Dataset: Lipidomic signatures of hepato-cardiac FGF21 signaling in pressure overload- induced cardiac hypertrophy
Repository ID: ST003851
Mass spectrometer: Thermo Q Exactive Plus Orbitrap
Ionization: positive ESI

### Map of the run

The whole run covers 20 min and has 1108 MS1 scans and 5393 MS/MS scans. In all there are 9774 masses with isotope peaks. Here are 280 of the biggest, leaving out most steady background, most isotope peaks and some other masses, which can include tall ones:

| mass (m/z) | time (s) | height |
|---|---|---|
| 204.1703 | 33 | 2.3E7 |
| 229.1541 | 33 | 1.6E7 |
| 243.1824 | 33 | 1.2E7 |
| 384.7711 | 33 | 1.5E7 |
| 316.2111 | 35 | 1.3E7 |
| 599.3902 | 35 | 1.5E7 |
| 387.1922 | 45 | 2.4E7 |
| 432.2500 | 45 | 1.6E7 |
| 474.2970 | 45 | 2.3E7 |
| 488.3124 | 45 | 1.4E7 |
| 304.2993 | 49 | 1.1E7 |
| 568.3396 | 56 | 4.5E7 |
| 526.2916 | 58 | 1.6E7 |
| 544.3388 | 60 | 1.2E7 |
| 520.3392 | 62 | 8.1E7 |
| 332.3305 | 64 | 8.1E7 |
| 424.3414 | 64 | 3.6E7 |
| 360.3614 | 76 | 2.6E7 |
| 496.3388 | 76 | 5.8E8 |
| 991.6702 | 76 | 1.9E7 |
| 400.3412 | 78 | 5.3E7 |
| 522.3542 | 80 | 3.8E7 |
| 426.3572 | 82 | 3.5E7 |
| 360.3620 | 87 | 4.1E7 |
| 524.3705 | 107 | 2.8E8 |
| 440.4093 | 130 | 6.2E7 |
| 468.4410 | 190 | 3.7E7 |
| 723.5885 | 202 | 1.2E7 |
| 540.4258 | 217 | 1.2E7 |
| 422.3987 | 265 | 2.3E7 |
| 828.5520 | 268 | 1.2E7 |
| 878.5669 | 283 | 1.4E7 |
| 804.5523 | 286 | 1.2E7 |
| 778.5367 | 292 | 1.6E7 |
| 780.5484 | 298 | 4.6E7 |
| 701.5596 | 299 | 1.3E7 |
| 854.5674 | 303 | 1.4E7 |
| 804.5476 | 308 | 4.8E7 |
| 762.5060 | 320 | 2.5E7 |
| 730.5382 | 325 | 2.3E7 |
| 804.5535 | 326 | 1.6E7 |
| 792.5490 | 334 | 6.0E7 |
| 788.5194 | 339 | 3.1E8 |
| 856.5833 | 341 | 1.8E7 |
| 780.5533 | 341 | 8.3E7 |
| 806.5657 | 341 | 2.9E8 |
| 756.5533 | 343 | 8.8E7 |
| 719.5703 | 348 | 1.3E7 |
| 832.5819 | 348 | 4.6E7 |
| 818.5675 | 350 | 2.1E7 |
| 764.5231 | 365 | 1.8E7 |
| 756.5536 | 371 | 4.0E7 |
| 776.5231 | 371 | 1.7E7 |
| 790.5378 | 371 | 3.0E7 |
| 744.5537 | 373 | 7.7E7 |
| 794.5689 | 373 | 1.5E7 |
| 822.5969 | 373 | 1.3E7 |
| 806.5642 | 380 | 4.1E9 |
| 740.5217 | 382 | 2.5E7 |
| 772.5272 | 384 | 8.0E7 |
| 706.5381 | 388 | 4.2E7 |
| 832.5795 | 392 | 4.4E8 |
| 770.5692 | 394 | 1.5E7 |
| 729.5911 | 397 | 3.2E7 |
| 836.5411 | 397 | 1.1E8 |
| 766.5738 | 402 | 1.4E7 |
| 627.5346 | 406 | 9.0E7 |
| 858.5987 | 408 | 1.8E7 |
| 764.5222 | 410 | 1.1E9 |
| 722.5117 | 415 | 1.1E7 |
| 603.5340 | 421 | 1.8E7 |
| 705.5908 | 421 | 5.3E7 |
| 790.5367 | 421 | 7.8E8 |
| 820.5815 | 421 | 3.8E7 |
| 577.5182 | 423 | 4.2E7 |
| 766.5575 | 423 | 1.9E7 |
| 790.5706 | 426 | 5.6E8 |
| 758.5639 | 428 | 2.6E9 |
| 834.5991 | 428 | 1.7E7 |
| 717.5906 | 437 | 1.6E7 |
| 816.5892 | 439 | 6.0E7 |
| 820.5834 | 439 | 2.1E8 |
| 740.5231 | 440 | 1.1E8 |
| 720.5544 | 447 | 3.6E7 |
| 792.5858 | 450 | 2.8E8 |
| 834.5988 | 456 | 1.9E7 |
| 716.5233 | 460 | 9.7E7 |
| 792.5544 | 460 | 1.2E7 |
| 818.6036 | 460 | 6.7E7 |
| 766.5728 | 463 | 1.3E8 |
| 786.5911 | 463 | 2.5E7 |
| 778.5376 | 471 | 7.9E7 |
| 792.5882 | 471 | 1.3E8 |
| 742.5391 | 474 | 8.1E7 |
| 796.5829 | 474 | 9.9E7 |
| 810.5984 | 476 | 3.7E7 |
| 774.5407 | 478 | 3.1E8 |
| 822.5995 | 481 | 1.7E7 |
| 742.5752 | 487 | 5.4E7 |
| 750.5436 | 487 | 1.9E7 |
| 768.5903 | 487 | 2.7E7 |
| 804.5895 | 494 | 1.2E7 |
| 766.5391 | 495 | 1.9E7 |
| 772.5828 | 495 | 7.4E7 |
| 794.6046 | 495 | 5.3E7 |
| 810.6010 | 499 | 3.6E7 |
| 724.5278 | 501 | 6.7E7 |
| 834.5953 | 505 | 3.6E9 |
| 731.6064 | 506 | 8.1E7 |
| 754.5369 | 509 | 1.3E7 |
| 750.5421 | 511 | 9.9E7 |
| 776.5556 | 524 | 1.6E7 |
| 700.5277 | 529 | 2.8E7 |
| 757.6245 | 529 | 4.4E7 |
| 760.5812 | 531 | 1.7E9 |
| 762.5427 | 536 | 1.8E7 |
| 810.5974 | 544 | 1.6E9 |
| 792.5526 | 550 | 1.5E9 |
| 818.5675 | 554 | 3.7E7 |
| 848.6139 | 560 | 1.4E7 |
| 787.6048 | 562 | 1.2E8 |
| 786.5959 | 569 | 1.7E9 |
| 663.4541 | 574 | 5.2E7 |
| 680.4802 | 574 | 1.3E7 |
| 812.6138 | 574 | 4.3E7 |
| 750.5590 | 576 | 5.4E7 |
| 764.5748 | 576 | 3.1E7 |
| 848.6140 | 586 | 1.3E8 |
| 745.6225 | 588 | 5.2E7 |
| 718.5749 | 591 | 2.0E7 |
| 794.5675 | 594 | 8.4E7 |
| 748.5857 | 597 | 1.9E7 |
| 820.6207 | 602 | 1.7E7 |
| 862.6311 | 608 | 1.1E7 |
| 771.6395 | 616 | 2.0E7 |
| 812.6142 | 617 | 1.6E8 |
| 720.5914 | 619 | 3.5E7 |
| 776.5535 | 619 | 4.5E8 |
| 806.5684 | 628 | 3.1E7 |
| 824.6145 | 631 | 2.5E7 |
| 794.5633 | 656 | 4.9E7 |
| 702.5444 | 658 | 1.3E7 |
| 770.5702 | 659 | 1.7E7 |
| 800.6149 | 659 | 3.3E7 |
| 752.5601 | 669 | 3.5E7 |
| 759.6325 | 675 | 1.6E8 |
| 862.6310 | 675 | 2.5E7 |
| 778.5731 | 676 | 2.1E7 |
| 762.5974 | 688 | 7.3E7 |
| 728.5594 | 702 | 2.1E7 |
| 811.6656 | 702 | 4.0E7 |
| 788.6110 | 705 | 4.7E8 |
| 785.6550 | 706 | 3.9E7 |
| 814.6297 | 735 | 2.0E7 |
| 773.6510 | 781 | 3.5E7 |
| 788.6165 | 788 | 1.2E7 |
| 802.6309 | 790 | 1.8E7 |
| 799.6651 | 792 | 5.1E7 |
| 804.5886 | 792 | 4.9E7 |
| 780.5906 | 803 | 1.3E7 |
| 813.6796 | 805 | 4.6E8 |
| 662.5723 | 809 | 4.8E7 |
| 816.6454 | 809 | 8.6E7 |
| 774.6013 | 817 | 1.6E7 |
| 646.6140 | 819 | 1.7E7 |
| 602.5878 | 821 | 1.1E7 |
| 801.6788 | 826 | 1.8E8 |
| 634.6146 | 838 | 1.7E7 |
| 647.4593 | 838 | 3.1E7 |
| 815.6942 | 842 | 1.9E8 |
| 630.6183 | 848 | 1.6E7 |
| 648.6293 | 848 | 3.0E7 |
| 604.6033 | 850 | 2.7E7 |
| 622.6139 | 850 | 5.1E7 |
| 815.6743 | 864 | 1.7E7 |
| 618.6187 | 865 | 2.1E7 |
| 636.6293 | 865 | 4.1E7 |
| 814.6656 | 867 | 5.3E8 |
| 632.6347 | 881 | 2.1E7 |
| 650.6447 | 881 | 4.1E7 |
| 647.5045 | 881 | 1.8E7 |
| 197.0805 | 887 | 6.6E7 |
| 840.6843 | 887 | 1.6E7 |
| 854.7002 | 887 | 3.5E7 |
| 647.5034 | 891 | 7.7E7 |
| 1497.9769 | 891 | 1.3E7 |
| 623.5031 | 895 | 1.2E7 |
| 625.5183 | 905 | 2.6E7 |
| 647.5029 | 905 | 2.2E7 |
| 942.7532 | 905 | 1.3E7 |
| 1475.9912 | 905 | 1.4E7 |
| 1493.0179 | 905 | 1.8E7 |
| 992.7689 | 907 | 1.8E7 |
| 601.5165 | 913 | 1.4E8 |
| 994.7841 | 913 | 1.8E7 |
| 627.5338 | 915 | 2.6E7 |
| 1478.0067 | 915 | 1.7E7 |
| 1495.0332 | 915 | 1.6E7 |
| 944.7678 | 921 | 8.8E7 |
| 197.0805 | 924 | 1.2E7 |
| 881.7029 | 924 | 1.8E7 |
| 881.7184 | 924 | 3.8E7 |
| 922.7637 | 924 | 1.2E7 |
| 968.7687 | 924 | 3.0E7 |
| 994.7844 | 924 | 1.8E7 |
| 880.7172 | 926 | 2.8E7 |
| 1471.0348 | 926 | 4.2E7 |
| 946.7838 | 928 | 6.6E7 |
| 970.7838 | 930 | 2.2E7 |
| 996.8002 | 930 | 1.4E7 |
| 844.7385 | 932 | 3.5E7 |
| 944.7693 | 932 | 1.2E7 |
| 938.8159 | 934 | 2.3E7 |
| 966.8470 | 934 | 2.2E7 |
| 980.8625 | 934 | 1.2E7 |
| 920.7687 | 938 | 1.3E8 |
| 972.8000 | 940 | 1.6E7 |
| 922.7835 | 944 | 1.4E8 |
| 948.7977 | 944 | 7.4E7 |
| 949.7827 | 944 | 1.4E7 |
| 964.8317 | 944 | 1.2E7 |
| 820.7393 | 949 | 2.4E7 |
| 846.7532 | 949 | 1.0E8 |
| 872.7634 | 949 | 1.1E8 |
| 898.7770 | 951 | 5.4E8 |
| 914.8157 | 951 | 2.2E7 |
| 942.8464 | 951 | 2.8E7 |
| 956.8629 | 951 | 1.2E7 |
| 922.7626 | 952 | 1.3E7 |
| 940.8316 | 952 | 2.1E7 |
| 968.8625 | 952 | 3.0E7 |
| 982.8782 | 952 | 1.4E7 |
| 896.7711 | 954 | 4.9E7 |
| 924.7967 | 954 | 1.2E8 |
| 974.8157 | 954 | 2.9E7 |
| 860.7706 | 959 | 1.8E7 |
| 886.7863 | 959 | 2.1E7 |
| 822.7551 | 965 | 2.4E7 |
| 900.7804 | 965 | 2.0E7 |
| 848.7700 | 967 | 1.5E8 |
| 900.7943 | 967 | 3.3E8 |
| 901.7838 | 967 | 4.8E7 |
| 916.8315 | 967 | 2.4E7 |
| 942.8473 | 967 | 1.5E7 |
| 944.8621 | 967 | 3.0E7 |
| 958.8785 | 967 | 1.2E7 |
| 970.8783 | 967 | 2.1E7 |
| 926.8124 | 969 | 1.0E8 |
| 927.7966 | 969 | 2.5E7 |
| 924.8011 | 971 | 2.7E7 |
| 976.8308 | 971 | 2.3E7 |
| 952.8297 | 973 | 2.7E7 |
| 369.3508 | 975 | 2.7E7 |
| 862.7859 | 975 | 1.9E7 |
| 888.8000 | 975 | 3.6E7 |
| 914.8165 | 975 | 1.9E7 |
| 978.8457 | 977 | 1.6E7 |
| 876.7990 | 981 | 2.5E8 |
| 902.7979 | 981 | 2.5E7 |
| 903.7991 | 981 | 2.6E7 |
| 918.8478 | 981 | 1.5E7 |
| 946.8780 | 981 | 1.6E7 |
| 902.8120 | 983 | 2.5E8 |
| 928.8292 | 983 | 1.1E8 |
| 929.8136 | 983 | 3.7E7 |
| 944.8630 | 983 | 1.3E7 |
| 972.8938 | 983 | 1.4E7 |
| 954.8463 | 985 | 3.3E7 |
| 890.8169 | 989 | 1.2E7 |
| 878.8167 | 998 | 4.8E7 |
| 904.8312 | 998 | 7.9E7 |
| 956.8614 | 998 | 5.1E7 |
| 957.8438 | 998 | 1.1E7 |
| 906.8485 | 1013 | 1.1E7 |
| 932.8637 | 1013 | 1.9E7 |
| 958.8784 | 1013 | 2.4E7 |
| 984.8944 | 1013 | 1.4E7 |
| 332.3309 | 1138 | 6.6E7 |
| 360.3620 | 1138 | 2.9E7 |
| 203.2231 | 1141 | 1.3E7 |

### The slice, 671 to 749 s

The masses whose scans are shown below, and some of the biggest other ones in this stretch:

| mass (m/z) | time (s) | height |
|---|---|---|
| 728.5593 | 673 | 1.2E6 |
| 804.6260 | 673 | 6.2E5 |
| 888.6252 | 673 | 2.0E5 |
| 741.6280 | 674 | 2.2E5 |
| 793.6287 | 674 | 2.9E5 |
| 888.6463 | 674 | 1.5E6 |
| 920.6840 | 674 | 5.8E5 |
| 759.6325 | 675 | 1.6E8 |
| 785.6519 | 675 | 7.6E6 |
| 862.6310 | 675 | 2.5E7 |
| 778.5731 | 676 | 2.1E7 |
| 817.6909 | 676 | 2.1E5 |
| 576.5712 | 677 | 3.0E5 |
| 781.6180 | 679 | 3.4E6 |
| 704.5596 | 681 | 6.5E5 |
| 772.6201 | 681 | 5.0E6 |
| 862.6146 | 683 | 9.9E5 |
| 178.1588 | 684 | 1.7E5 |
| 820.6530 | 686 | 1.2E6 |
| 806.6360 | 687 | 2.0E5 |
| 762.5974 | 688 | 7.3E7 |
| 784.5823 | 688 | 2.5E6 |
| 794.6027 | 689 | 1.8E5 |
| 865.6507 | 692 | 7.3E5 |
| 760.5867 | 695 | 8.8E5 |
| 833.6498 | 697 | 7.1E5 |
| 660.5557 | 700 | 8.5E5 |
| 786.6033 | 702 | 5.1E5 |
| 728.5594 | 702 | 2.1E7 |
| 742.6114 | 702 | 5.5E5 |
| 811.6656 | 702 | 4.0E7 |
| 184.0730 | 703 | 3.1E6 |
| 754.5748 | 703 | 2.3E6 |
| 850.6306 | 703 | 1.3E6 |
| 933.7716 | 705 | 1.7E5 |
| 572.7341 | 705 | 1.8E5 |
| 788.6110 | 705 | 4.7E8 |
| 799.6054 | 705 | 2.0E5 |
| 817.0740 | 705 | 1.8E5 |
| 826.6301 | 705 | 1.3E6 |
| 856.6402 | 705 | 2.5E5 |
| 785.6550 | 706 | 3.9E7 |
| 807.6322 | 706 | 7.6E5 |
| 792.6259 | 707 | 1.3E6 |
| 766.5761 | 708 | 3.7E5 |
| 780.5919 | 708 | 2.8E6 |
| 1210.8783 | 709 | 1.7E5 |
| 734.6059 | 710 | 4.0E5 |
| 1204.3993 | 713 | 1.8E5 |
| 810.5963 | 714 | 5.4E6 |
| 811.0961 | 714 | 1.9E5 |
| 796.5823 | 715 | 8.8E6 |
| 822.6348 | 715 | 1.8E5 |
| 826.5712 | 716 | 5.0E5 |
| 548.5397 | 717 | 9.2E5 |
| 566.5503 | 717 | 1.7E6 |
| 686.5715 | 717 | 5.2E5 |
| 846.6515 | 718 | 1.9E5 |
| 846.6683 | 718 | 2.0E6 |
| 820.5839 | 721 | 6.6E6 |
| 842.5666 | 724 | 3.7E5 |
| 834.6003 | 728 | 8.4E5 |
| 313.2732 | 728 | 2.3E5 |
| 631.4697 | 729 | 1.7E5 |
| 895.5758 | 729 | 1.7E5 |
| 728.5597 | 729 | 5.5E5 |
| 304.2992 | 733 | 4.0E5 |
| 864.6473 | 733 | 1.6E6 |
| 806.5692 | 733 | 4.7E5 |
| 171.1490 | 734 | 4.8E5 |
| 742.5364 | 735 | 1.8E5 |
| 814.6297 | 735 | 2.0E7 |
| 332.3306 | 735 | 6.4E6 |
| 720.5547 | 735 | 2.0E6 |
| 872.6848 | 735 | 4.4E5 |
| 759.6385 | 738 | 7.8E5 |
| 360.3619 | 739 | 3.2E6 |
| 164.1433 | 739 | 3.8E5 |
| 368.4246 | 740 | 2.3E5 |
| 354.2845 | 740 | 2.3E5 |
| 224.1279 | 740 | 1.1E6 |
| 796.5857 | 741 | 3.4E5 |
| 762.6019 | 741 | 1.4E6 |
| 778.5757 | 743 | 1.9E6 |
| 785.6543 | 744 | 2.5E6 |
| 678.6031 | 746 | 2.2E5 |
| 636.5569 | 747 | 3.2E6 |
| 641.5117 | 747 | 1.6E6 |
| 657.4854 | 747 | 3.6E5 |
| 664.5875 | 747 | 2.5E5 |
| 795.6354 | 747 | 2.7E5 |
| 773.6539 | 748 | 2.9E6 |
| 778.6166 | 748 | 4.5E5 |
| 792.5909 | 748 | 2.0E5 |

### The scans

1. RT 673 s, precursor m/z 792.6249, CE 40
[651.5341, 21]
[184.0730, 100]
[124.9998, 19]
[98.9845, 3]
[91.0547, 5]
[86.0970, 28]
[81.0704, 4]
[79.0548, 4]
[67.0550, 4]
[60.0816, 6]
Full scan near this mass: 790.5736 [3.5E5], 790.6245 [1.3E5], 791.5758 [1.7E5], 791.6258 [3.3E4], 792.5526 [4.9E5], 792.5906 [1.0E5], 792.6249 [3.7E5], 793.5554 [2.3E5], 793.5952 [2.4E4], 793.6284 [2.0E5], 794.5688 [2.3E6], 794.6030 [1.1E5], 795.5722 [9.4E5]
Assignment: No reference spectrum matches. No confident formula. Small ions: 91.0547 C7H7+, 86.0970 C5H12N+, 60.0816 C3H10N+. The spectrum may be mixed.

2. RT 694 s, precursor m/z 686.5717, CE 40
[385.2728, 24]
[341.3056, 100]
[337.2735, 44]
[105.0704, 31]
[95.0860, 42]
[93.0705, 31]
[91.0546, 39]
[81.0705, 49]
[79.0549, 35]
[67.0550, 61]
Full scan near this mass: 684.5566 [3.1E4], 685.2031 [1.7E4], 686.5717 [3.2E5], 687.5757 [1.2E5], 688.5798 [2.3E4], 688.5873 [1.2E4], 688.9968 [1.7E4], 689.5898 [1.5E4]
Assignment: C43H76NO5+; most likely C43H72O5 as [M+NH4]+. No structure assigned. Confidence 0.90. Likely class: Glycerolipids.
Assigned peaks:
- 385.2728 C25H37O3+
- 341.3056 C21H41O3+
- 337.2735 C21H37O3+
- 105.0704 C8H9+
- 95.0860 C7H11+
- 93.0705 C7H9+
- 91.0546 C7H7+
- 81.0705 C6H9+
- 79.0549 C6H7+
- 67.0550 C5H7+

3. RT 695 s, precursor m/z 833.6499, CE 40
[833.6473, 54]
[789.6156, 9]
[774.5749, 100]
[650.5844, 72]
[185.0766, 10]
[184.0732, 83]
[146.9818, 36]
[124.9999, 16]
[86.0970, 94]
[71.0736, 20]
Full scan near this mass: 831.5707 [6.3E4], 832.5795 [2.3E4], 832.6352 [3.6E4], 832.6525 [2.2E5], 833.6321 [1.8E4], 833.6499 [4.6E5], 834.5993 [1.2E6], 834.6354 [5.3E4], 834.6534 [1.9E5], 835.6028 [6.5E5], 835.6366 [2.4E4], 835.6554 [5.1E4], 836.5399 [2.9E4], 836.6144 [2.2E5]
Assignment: C47H91N2NaO6P+; most likely C47H91N2O6P as [M+Na]+. No structure assigned. Confidence 0.95. Likely class: Sphingolipids.
Assigned peaks:
- 833.6473 C47H91N2NaO6P+ (precursor)
- 789.6156 C46H87NaO6P+ (CH4N2 lost)
- 774.5749 C44H82NNaO6P+ (C3H9N lost)
- 146.9818 C2H5NaO4P+
- 86.0970 C5H12N+

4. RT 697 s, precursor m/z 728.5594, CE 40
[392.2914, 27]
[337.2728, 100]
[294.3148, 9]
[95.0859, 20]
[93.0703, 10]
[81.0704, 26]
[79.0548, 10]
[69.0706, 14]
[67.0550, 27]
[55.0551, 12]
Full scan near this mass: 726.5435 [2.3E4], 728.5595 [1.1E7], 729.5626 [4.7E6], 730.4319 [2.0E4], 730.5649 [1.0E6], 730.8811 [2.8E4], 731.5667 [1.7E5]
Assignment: Ion formula C41H79NO7P+; adduct and structure open. Confidence 1.00. Likely class: Glycerophospholipids.
Assigned peaks:
- 392.2914 C20H43NO4P+
- 337.2728 C21H37O3+
- 294.3148 C20H40N+
- 95.0859 C7H11+
- 93.0703 C7H9+
- 81.0704 C6H9+
- 79.0548 C6H7+
- 69.0706 C5H9+
- 67.0550 C5H7+
- 55.0551 C4H7+

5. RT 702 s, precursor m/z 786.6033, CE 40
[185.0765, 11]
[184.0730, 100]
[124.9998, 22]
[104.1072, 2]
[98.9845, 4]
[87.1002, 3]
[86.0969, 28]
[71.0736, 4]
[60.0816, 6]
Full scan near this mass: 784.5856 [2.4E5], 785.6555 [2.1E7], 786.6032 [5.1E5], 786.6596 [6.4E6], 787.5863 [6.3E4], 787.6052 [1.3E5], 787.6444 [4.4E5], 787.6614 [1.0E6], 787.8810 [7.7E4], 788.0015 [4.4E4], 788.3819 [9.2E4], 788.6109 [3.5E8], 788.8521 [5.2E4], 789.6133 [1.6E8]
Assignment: Ion formula C44H85NO8P+; adduct and structure open. Confidence 1.00. Likely class: Glycerophospholipids.
Assigned peaks:
- 124.9998 C2H6O4P+
- 98.9845 H4O4P+
- 86.0969 C5H12N+
- 60.0816 C3H10N+

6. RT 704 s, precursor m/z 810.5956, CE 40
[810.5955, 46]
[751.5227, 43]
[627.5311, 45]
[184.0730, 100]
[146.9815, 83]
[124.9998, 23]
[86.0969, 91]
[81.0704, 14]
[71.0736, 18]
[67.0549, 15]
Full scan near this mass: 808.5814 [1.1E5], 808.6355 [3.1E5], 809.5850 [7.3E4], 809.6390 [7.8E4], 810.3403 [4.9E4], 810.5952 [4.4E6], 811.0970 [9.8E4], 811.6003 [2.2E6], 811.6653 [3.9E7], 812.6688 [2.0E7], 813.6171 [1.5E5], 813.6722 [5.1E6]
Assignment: Ion formula C44H86NNaO8P+; adduct and structure open. Confidence 0.98. Likely class: Glycerophospholipids. Another ion of the same compound would help confirm this.
Assigned peaks:
- 810.5955 C44H86NNaO8P+ (precursor)
- 751.5227 C41H77NaO8P+ (C3H9N lost)
- 146.9815 C2H5NaO4P+
- 86.0969 C5H12N+
- 81.0704 C6H9+
- 67.0549 C5H7+

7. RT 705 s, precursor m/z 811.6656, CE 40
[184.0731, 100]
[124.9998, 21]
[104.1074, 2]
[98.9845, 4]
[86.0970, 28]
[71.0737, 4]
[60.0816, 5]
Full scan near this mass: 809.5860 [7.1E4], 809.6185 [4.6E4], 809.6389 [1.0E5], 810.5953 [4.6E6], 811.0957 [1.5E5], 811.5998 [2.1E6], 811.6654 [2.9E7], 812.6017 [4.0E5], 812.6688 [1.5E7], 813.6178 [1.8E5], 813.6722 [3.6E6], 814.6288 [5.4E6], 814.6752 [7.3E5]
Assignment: Lipid: SM 42:3;O2 (C47H91N2O6P, [M+H]+). Only the total of carbons and double bonds is known.
Assigned peaks:
- 124.9998 C2H6O4P+
- 86.0970 C5H12N+
- 60.0816 C3H10N+

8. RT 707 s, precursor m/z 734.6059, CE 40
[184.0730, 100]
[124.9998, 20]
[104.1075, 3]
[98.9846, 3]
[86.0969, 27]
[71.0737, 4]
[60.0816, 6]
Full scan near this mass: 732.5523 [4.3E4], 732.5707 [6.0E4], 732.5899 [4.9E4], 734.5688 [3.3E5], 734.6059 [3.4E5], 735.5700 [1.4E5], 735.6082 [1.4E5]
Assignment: ether phosphatidylcholine; PC O-33:0; C41H84NO7P; [M+H]+.
Assigned peaks:
- 124.9998 C2H6O4P+
- 86.0969 C5H12N+
- 60.0816 C3H10N+

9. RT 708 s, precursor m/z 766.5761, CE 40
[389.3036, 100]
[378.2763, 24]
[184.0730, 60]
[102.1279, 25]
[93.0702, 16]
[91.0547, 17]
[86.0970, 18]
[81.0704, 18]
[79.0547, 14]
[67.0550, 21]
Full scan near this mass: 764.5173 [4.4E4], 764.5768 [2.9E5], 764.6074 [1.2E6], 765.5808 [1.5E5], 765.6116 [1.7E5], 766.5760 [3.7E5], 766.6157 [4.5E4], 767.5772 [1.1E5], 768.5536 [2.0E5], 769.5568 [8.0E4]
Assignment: Lipid: PC O-36:5 (C44H80NO7P, [M+H]+).
Assigned peaks:
- 378.2763 C19H41NO4P+
- 102.1279 C6H16N+
- 93.0702 C7H9+
- 91.0547 C7H7+
- 86.0970 C5H12N+
- 81.0704 C6H9+
- 79.0547 C6H7+
- 67.0550 C5H7+

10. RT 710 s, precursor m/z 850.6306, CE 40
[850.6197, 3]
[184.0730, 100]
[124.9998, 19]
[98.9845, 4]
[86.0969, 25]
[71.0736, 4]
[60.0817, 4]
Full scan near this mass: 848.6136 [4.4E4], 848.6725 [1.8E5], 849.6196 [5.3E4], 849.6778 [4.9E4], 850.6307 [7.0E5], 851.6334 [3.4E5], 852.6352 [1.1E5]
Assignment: Ion formula C49H89NO8P+; adduct and structure open. Confidence 0.98. Likely class: Glycerophospholipids.
Assigned peaks:
- 124.9998 C2H6O4P+
- 98.9845 H4O4P+
- 86.0969 C5H12N+

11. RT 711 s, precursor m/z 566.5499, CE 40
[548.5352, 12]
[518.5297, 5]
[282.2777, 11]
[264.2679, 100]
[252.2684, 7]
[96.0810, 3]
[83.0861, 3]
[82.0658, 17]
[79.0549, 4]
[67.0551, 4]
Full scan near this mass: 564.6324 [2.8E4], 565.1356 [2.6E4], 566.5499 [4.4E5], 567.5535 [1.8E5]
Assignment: Fragments are those of a ceramide. Mass fits Cer 18:1;O2/18:0, C36H71NO3, as [M+H]+.
Assigned peaks:
- 518.5297 C35H68NO+ (CH4O2 lost)
- 264.2679 C18H34N+
- 252.2684 C17H34N+
- 82.0658 C5H8N+
- 79.0549 C6H7+

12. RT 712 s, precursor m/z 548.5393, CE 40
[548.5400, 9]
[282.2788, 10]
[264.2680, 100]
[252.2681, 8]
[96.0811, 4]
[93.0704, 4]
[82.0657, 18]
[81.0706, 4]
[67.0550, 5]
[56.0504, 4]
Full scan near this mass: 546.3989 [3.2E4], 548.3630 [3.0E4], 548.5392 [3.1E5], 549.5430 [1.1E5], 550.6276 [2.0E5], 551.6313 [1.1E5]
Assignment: Comes out with scan 11, and together they fit one molecule, C36H71NO3, as [M+H]+ there and [M+H-H2O]+ here. Cer 18:1;O2/18:0, C36H71NO3, [M+H-H2O]+; ceramide by its class-specific fragments.
Assigned peaks:
- 548.5400 C36H70NO2+ (precursor)
- 282.2788 C18H36NO+
- 264.2680 C18H34N+
- 252.2681 C17H34N+
- 82.0657 C5H8N+
- 67.0550 C5H7+
- 56.0504 C3H6N+

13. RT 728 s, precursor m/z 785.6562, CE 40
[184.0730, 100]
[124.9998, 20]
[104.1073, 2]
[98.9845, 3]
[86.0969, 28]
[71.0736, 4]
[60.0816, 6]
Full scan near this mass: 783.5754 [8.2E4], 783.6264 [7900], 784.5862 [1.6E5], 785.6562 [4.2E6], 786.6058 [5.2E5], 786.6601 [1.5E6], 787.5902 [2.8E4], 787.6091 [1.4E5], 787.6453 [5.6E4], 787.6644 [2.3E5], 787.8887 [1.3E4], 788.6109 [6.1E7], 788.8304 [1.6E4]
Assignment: sphingomyelin; SM 40:2;O2; C45H89N2O6P; [M+H]+. Sum composition; the individual chains are not resolved.
Assigned peaks:
- 124.9998 C2H6O4P+
- 86.0969 C5H12N+
- 60.0816 C3H10N+

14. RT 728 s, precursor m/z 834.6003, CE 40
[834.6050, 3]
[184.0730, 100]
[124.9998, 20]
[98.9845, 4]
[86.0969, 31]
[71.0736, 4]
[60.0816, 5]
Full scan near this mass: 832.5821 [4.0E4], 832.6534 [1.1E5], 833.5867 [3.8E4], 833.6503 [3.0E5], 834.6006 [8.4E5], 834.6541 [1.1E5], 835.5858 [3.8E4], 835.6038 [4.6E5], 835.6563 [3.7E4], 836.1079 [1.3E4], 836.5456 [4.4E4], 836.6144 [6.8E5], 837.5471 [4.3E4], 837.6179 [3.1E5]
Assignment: Lipid: PC 40:6 (C48H84NO8P, [M+H]+).
Assigned peaks:
- 834.6050 C48H85NO8P+ (precursor)
- 124.9998 C2H6O4P+
- 98.9845 H4O4P+
- 86.0969 C5H12N+
- 60.0816 C3H10N+

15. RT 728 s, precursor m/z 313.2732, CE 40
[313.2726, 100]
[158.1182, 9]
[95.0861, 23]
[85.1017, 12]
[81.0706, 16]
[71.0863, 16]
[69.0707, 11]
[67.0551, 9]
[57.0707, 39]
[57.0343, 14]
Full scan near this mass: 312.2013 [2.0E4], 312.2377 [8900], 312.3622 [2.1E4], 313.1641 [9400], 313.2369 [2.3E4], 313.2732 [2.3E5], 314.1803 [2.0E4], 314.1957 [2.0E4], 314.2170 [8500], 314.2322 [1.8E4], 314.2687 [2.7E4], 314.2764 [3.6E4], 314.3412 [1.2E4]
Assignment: Ion formula C19H37O3+; adduct and structure open. Confidence 1.00. Likely class: Glycerolipids.
Assigned peaks:
- 313.2726 C19H37O3+ (precursor)
- 95.0861 C7H11+
- 85.1017 C6H13+
- 81.0706 C6H9+
- 71.0863 C5H11+
- 69.0707 C5H9+
- 67.0551 C5H7+
- 57.0707 C4H9+
- 57.0343 C3H5O+

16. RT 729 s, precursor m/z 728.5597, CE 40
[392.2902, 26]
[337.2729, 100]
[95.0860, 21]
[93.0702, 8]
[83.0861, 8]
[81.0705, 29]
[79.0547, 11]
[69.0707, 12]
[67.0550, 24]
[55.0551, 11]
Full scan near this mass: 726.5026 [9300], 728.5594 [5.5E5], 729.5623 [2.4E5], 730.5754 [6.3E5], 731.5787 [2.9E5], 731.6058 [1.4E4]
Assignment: Ion formula C41H79NO7P+; adduct and structure open. Confidence 1.00. Likely class: Glycerophospholipids.
Assigned peaks:
- 337.2729 C21H37O3+
- 95.0860 C7H11+
- 93.0702 C7H9+
- 83.0861 C6H11+
- 81.0705 C6H9+
- 79.0547 C6H7+
- 69.0707 C5H9+
- 67.0550 C5H7+
- 55.0551 C4H7+

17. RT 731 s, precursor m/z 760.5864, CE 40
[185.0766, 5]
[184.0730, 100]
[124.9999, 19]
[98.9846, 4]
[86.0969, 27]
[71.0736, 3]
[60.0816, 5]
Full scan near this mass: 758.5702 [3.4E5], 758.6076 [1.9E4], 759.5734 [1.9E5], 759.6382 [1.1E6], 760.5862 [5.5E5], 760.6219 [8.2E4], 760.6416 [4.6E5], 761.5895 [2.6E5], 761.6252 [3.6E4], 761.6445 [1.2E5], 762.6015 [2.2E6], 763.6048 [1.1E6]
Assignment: Fragments are those of a phosphatidylcholine. Mass fits PC 34:1, C42H82NO8P, as [M+H]+.
Assigned peaks:
- 124.9999 C2H6O4P+
- 86.0969 C5H12N+
- 60.0816 C3H10N+

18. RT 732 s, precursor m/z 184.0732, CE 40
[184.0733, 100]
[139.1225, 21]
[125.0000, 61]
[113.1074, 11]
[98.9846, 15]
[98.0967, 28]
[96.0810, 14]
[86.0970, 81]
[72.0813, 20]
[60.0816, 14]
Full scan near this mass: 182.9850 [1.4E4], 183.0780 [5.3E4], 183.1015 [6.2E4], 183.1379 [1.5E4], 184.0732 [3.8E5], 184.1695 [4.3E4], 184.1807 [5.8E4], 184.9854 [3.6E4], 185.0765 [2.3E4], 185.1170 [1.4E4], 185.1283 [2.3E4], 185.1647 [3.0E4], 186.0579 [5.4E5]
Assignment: Ion formula C5H15NO4P+; adduct and structure open. Confidence 1.00. Likely class: Organonitrogen compounds. Possibly formed in the source.
Assigned peaks:
- 125.0000 C2H6O4P+ (C3H9N lost)
- 98.9846 H4O4P+ (C5H11N lost)
- 86.0970 C5H12N+ (H3PO4 lost)
- 72.0813 C4H10N+
- 60.0816 C3H10N+

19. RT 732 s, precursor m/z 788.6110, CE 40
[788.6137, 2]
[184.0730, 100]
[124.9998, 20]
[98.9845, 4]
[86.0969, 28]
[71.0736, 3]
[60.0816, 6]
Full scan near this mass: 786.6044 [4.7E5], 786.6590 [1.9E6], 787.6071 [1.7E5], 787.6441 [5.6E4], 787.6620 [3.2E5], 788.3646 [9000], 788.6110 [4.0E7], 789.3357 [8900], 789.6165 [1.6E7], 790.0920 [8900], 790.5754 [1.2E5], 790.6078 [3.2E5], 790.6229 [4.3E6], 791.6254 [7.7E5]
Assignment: [M+H]+ of PC 36:1, C44H86NO8P (rule-based lipid annotation).
Assigned peaks:
- 788.6137 C44H87NO8P+ (precursor)
- 124.9998 C2H6O4P+
- 86.0969 C5H12N+
- 60.0816 C3H10N+

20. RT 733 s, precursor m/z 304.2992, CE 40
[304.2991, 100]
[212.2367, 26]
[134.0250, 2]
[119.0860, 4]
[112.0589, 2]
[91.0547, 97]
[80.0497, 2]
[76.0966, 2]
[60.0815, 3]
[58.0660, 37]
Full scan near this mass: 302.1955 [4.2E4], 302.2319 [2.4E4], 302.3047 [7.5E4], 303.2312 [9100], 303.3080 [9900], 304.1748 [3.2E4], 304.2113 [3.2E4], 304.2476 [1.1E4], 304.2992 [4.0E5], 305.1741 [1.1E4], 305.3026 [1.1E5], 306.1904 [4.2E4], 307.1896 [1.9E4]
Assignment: Benzododecinium, CCCCCCCCCCCC[N+](C)(C)Cc1ccccc1 or a close isomer (C21H38N, [M]+). Confidence 0.97.
Assigned peaks:
- 304.2991 C21H38N+ (precursor)
- 212.2367 C14H30N+ (C7H8 lost)
- 119.0860 C9H11+
- 91.0547 C7H7+
- 58.0660 C3H8N+

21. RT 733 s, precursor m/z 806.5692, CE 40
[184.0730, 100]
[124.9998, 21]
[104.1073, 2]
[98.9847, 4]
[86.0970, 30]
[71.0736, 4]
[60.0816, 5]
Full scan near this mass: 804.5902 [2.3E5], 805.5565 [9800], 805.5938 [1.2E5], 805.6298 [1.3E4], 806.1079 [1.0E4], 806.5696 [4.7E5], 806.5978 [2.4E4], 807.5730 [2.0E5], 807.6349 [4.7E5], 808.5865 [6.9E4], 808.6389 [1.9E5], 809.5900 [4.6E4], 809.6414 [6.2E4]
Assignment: Lipid: PC 38:6 (C46H80NO8P, [M+H]+). Only the total of carbons and double bonds is known.
Assigned peaks:
- 124.9998 C2H6O4P+
- 98.9847 H4O4P+
- 86.0970 C5H12N+
- 60.0816 C3H10N+

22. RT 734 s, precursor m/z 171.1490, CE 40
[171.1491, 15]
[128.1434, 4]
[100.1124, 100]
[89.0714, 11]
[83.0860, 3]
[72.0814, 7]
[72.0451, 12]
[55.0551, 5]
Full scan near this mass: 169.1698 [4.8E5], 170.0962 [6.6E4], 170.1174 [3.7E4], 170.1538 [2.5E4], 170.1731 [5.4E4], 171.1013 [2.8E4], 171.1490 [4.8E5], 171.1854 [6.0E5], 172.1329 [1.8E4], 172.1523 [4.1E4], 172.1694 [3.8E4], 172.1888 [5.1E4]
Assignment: C9H19N2O+; most likely C9H18N2O as [M+H]+. No structure assigned. Confidence 0.93.
Assigned peaks:
- 171.1491 C9H19N2O+ (precursor)
- 128.1434 C8H18N+ (HNCO lost)
- 100.1124 C6H14N+ (C3H5NO lost)
- 89.0714 C3H9N2O+ (C6H10 lost)
- 72.0814 C4H10N+ (C5H9NO lost)
- 72.0451 C3H6NO+ (C6H13N lost)
- 55.0551 C4H7+
Possible structures for C9H18N2O [M+H]+ (probability):
- 3-amino-N-cyclohexylpropanamide, NCCC(=O)NC1CCCCC1 0.04
- 1-Cyclohexyl-3-ethylurea, CCNC(=O)NC1CCCCC1 0.04
- 2-amino-N-cyclohexylpropanamide, CC(N)C(=O)NC1CCCCC1 0.03
- something else 0.89

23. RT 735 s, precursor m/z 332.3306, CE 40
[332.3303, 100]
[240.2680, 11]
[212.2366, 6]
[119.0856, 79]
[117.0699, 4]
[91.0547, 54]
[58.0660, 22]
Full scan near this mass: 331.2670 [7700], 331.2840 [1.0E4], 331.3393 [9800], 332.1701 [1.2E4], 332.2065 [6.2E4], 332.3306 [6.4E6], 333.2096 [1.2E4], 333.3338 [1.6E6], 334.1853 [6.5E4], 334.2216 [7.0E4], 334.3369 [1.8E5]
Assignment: Best ion formula, uncertain: C23H42N+. Confidence 0.79.
Assigned peaks:
- 332.3303 C23H42N+ (precursor)
- 240.2680 C16H34N+ (C7H8 lost)
- 212.2366 C14H30N+
- 119.0856 C9H11+
- 117.0699 C9H9+
- 91.0547 C7H7+
- 58.0660 C3H8N+
Possible structures for C23H42N [M]+ (probability):
- dodecyl-[(4-ethylphenyl)methyl]-dimethylazanium, CCCCCCCCCCCC[N+](C)(C)Cc1ccc(CC)cc1 0.27
- Benzyl-dimethyl-tetradecylammonium, CCCCCCCCCCCCCC[N+](C)(C)Cc1ccccc1 0.08
- dodecyl-dimethyl-(1-phenylpropan-2-yl)azanium, CCCCCCCCCCCC[N+](C)(C)C(C)Cc1ccccc1 0.06
- something else 0.59

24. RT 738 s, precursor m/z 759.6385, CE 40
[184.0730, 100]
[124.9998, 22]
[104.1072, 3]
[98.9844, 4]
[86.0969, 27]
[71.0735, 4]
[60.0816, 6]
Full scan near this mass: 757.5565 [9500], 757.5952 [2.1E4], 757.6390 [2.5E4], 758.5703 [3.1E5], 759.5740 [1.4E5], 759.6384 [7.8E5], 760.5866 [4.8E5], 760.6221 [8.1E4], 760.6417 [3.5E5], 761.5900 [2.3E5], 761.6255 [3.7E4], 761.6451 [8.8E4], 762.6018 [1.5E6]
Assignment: sphingomyelin; SM 38:1;O2; C43H87N2O6P; [M+H]+.
Assigned peaks:
- 124.9998 C2H6O4P+
- 86.0969 C5H12N+
- 60.0816 C3H10N+

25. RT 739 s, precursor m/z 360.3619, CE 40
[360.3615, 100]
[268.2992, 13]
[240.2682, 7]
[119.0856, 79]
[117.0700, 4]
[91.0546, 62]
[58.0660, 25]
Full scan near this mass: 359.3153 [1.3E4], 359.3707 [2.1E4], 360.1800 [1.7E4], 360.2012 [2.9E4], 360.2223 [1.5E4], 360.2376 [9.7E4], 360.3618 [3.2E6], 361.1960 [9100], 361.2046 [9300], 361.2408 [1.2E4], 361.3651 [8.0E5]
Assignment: Ion formula C25H46N+; adduct and structure open. Confidence 1.00. Likely class: Benzene and substituted derivatives.
Assigned peaks:
- 360.3615 C25H46N+ (precursor)
- 268.2992 C18H38N+ (C7H8 lost)
- 240.2682 C16H34N+
- 119.0856 C9H11+
- 117.0700 C9H9+
- 91.0546 C7H7+
- 58.0660 C3H8N+

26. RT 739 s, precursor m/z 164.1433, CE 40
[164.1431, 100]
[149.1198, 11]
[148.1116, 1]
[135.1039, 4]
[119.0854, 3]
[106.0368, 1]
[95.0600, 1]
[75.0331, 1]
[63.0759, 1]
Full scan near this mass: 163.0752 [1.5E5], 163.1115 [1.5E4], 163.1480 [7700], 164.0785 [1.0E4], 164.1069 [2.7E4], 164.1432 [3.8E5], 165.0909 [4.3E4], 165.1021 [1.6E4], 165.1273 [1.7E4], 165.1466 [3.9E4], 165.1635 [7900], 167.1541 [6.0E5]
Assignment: C11H18N+; most likely C11H17N as [M+H]+. No structure assigned. Confidence 0.92.
Assigned peaks:
- 164.1431 C11H18N+ (precursor)
- 149.1198 C10H15N+•
- 148.1116 C10H14N+ (CH4 lost)
- 135.1039 C9H13N+•
- 119.0854 C9H11+ (C2H7N lost)

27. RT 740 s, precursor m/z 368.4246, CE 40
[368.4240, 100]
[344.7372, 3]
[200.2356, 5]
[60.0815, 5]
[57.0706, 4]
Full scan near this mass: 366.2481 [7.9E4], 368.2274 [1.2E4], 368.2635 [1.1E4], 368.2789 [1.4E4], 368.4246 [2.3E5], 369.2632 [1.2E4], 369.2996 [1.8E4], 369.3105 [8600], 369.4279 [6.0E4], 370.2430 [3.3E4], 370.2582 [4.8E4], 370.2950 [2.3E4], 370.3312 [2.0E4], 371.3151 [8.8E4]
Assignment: Ion formula C25H54N+; adduct and structure open. Confidence 0.92. Likely class: Organonitrogen compounds.
Assigned peaks:
- 368.4240 C25H54N+ (precursor)
- 60.0815 C3H10N+
- 57.0706 C4H9+
Possible structures (probability):
- docosyl(trimethyl)azanium, CCCCCCCCCCCCCCCCCCCCCC[N+](C)(C)C as [M]+ 0.24
- methyltrioctylammonium, CCCCCCCC[N+](C)(CCCCCCCC)CCCCCCCC as [M]+ 0.05
- N-dodecyl-N-methyldodecan-1-amine, CCCCCCCCCCCCN(C)CCCCCCCCCCCC as [M+H]+ 0.04
- something else 0.67

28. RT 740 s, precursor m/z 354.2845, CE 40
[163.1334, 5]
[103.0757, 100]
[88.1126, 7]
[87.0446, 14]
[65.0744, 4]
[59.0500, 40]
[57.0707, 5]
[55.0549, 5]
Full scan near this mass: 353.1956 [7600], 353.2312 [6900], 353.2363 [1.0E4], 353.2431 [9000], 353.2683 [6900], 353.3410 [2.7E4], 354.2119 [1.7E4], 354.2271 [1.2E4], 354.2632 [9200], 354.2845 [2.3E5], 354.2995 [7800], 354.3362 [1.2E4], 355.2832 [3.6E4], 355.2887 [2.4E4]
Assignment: C17H40NO6+; most likely C17H36O6 as [M+NH4]+. No structure assigned. Confidence 0.94.
Assigned peaks:
- 163.1334 C8H19O3+
- 103.0757 C5H11O2+
- 87.0446 C4H7O2+
- 59.0500 C3H7O+
- 57.0707 C4H9+
- 55.0549 C4H7+
Possible structures for C17H36O6 [M+NH4]+ (probability):
- CCCCOCCOCCOCOCCOCCOCCCC 0.25
- something else 0.75

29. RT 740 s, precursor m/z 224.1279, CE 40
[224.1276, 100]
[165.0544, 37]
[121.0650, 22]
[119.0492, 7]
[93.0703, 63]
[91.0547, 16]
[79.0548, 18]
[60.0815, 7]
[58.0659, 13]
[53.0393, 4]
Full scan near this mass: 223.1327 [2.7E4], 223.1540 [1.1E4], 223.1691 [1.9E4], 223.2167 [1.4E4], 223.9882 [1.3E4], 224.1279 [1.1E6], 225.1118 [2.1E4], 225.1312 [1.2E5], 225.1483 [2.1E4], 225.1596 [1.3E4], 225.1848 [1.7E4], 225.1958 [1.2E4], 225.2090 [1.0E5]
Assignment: Ion formula C12H18NO3+; adduct and structure open. Confidence 1.00.
Assigned peaks:
- 224.1276 C12H18NO3+ (precursor)
- 165.0544 C9H9O3+ (C3H9N lost)
- 121.0650 C8H9O+
- 119.0492 C8H7O+
- 93.0703 C7H9+
- 91.0547 C7H7+
- 79.0548 C6H7+
- 60.0815 C3H10N+
- 58.0659 C3H8N+
- 53.0393 C4H5+
Possible structures for C12H18NO3 [M]+ (probability):
- tyrosine betaine, C[N+](C)(C)C(Cc1ccc(O)cc1)C(=O)O 0.10
- C[N+](C)(C)CC(OC(=O)O)c1ccccc1 (in silico) 0.05
- something else 0.85

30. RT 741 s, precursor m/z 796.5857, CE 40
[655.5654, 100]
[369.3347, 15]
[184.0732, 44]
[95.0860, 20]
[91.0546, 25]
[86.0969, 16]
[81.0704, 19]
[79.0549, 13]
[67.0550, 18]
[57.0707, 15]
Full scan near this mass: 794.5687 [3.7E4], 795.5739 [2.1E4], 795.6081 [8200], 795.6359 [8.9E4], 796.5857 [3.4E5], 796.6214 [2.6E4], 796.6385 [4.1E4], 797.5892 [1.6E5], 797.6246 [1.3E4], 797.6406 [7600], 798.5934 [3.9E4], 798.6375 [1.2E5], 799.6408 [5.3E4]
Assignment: Ion formula C45H83NO8P+; adduct and structure open. Confidence 0.95. Likely class: Glycerophospholipids.
Assigned peaks:
- 655.5654 C43H75O4+
- 95.0860 C7H11+
- 91.0546 C7H7+
- 86.0969 C5H12N+
- 81.0704 C6H9+
- 79.0549 C6H7+
- 67.0550 C5H7+
- 57.0707 C4H9+

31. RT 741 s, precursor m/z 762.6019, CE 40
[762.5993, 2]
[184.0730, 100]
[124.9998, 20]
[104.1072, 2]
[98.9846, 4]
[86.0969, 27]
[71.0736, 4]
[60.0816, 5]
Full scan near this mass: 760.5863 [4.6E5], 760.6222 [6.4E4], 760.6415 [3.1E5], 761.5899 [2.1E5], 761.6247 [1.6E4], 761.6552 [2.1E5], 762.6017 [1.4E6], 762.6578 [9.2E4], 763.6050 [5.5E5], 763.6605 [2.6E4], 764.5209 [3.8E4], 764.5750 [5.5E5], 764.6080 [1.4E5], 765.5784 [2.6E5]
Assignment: phosphatidylcholine; PC 34:0; C42H84NO8P; [M+H]+.
Assigned peaks:
- 762.5993 C42H85NO8P+ (precursor)
- 124.9998 C2H6O4P+
- 86.0969 C5H12N+
- 60.0816 C3H10N+

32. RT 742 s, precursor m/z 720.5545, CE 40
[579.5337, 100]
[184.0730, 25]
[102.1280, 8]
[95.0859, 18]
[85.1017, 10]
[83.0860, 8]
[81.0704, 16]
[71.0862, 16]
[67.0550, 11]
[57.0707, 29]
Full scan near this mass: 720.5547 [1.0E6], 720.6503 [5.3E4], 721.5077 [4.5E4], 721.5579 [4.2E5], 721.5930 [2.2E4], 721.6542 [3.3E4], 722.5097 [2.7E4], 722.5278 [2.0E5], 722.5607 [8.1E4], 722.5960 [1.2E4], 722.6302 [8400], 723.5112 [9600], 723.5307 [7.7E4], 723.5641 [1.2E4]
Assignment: Ion formula C39H79NO8P+; adduct and structure open. Confidence 1.00. Likely class: Glycerophospholipids.
Assigned peaks:
- 579.5337 C37H71O4+
- 102.1280 C6H16N+
- 95.0859 C7H11+
- 85.1017 C6H13+
- 83.0860 C6H11+
- 81.0704 C6H9+
- 71.0862 C5H11+
- 67.0550 C5H7+
- 57.0707 C4H9+

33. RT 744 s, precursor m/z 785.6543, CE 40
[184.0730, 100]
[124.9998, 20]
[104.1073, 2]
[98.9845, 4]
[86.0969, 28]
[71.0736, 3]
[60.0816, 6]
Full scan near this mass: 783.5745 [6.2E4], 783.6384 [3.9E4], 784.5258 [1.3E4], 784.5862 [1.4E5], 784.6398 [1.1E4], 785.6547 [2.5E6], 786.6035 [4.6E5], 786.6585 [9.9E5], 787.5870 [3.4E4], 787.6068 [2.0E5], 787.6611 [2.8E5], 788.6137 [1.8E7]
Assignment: [M+H]+ of SM 40:2;O2, C45H89N2O6P (rule-based lipid annotation).
Assigned peaks:
- 124.9998 C2H6O4P+
- 86.0969 C5H12N+
- 60.0816 C3H10N+

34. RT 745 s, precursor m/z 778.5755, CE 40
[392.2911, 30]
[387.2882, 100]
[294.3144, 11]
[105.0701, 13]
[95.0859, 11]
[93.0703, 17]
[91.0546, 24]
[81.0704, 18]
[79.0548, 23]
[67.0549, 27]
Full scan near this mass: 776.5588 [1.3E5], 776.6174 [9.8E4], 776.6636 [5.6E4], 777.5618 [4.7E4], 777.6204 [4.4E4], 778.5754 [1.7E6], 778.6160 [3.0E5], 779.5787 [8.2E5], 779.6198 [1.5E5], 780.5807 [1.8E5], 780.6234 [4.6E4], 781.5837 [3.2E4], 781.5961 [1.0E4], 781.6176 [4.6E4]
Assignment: C45H81NO7P+; most likely C45H80NO7P as [M+H]+. No structure assigned. Confidence 0.99. Likely class: Glycerophospholipids.
Assigned peaks:
- 392.2911 C20H43NO4P+
- 387.2882 C25H39O3+
- 105.0701 C8H9+
- 95.0859 C7H11+
- 93.0703 C7H9+
- 91.0546 C7H7+
- 81.0704 C6H9+
- 79.0548 C6H7+
- 67.0549 C5H7+

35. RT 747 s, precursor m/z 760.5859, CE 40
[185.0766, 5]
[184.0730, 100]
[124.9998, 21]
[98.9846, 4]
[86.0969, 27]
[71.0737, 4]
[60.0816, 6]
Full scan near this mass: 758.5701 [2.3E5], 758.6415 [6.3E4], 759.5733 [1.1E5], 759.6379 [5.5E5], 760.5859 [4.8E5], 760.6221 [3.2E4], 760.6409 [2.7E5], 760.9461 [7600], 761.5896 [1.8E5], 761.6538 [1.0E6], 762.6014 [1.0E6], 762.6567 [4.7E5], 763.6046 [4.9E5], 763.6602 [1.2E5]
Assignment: Lipid: PC 34:1 (C42H82NO8P, [M+H]+).
Assigned peaks:
- 124.9998 C2H6O4P+
- 98.9846 H4O4P+
- 86.0969 C5H12N+
- 60.0816 C3H10N+

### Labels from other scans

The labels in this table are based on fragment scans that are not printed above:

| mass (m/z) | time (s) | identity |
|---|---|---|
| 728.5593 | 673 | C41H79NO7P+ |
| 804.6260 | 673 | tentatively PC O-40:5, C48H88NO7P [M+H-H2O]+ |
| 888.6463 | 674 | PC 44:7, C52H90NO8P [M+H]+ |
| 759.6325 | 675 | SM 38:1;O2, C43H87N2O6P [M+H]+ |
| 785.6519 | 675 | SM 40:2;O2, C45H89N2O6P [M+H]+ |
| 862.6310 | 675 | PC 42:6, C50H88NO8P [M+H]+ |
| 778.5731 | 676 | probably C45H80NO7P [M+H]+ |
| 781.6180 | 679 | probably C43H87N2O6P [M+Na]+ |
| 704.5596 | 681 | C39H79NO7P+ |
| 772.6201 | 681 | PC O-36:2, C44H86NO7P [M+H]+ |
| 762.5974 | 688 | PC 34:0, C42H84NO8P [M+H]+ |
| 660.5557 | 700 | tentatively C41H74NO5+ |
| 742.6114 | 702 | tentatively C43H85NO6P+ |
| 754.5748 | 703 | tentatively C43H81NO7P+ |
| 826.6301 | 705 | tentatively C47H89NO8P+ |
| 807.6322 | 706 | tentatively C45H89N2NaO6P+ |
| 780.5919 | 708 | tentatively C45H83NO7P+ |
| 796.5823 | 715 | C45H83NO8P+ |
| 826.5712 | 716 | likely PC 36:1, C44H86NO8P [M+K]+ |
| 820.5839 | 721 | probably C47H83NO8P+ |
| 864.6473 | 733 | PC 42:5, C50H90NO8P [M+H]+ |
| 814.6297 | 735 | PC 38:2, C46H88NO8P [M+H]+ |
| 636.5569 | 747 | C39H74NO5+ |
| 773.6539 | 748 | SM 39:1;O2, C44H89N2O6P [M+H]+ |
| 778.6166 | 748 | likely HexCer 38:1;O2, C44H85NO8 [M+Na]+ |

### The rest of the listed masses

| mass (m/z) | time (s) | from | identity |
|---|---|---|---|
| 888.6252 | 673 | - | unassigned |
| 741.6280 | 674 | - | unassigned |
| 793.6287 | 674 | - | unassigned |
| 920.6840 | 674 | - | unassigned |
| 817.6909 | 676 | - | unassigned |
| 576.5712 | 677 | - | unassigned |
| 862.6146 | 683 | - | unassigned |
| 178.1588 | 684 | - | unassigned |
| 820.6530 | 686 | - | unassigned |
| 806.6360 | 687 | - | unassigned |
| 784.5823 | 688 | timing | probably [M+Na]+ of the molecule that gives 762.5974 (PC 34:0) |
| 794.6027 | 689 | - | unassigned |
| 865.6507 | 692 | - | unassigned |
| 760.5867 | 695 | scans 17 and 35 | PC 34:1, C42H82NO8P [M+H]+ |
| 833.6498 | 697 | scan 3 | probably C47H91N2O6P [M+Na]+ |
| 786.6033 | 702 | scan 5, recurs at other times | C44H85NO8P+ (perhaps background, or a peak's tail) |
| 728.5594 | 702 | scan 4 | C41H79NO7P+ |
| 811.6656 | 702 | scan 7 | SM 42:3;O2, C47H91N2O6P [M+H]+ |
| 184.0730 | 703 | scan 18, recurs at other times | C5H15NO4P+ (perhaps background, or a peak's tail) |
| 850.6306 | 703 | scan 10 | C49H89NO8P+ |
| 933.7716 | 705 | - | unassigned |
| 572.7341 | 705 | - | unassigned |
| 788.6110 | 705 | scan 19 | PC 36:1, C44H86NO8P [M+H]+ |
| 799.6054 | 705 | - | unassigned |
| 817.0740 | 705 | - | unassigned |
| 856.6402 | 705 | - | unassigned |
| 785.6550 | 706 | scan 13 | SM 40:2;O2, C45H89N2O6P [M+H]+ |
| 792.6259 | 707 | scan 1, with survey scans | probably an isotope peak of 788.6110 |
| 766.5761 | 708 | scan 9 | PC O-36:5, C44H80NO7P [M+H]+ |
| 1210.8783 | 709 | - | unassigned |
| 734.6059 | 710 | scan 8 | PC O-33:0, C41H84NO7P [M+H]+ |
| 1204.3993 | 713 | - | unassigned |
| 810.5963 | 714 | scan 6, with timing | probably [M+Na]+ of the molecule that gives 826.5712 (likely PC 36:1) |
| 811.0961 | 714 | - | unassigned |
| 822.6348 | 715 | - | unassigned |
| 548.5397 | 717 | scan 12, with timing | probably [M+H-H2O]+ of the molecule that gives 566.5503 (Cer 18:1;O2/18:0) |
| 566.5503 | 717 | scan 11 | Cer 18:1;O2/18:0, C36H71NO3 [M+H]+ |
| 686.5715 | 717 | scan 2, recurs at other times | probably C43H72O5 [M+NH4]+ (perhaps background, or a peak's tail) |
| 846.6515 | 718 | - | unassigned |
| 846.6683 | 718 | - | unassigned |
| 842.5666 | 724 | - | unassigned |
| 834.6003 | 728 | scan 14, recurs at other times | PC 40:6, C48H84NO8P [M+H]+ (perhaps background, or a peak's tail) |
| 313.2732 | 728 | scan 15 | C19H37O3+ |
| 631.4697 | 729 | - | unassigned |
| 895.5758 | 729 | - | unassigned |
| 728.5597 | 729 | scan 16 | C41H79NO7P+ |
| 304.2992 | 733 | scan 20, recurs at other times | Benzododecinium or an isomer, C21H38N [M]+, usually a lab contaminant (perhaps background, or a peak's tail) |
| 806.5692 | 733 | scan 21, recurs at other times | PC 38:6, C46H80NO8P [M+H]+ (perhaps background, or a peak's tail) |
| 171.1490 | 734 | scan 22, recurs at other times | probably C9H18N2O [M+H]+ (perhaps background, or a peak's tail) |
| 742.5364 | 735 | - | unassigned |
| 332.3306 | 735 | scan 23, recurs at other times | tentatively C23H42N+ (perhaps background, or a peak's tail) |
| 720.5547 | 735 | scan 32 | C39H79NO8P+ |
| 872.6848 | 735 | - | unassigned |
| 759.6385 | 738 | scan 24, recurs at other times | SM 38:1;O2, C43H87N2O6P [M+H]+ (perhaps background, or a peak's tail) |
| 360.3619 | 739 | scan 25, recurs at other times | C25H46N+ (perhaps background, or a peak's tail) |
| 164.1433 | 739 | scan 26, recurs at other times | probably C11H17N [M+H]+ (perhaps background, or a peak's tail) |
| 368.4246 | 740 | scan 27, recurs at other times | C25H54N+ (perhaps background, or a peak's tail) |
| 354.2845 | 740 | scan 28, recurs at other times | probably C17H36O6 [M+NH4]+ (perhaps background, or a peak's tail) |
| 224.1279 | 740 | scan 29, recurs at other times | C12H18NO3+ (perhaps background, or a peak's tail) |
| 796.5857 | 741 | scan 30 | C45H83NO8P+ |
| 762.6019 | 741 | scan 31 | PC 34:0, C42H84NO8P [M+H]+ |
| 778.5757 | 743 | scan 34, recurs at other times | probably C45H80NO7P [M+H]+ (perhaps background, or a peak's tail) |
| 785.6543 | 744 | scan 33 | SM 40:2;O2, C45H89N2O6P [M+H]+ |
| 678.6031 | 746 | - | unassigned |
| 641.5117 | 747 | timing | probably [M+Na]+ of the molecule that gives 636.5569 (C39H70O5) |
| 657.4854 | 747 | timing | probably [M+K]+ of the molecule that gives 636.5569 (C39H70O5) |
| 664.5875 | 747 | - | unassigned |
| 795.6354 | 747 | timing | probably [M+Na]+ of the molecule that gives 773.6539 (SM 39:1;O2) |
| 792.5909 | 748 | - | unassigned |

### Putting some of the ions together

- At 688 s, 2 masses probably come from one molecule, PC 34:0 (C42H84NO8P): 762.5974 [M+H]+ and 784.5823 [M+Na]+.
- At 716 s, 2 masses probably come from one molecule, likely PC 36:1 (C44H86NO8P): 826.5712 [M+K]+ and 810.5963 [M+Na]+.
- At 717 s, 2 masses probably come from one molecule, Cer 18:1;O2/18:0 (C36H71NO3): 566.5503 [M+H]+ and 548.5397 [M+H-H2O]+.
- At 747 s, 3 masses probably come from one molecule, C39H70O5: 636.5569 [M+NH4]+, 641.5117 [M+Na]+ and 657.4854 [M+K]+.
- At 748 s, 2 masses probably come from one molecule, SM 39:1;O2 (C44H89N2O6P): 773.6539 [M+H]+ and 795.6354 [M+Na]+.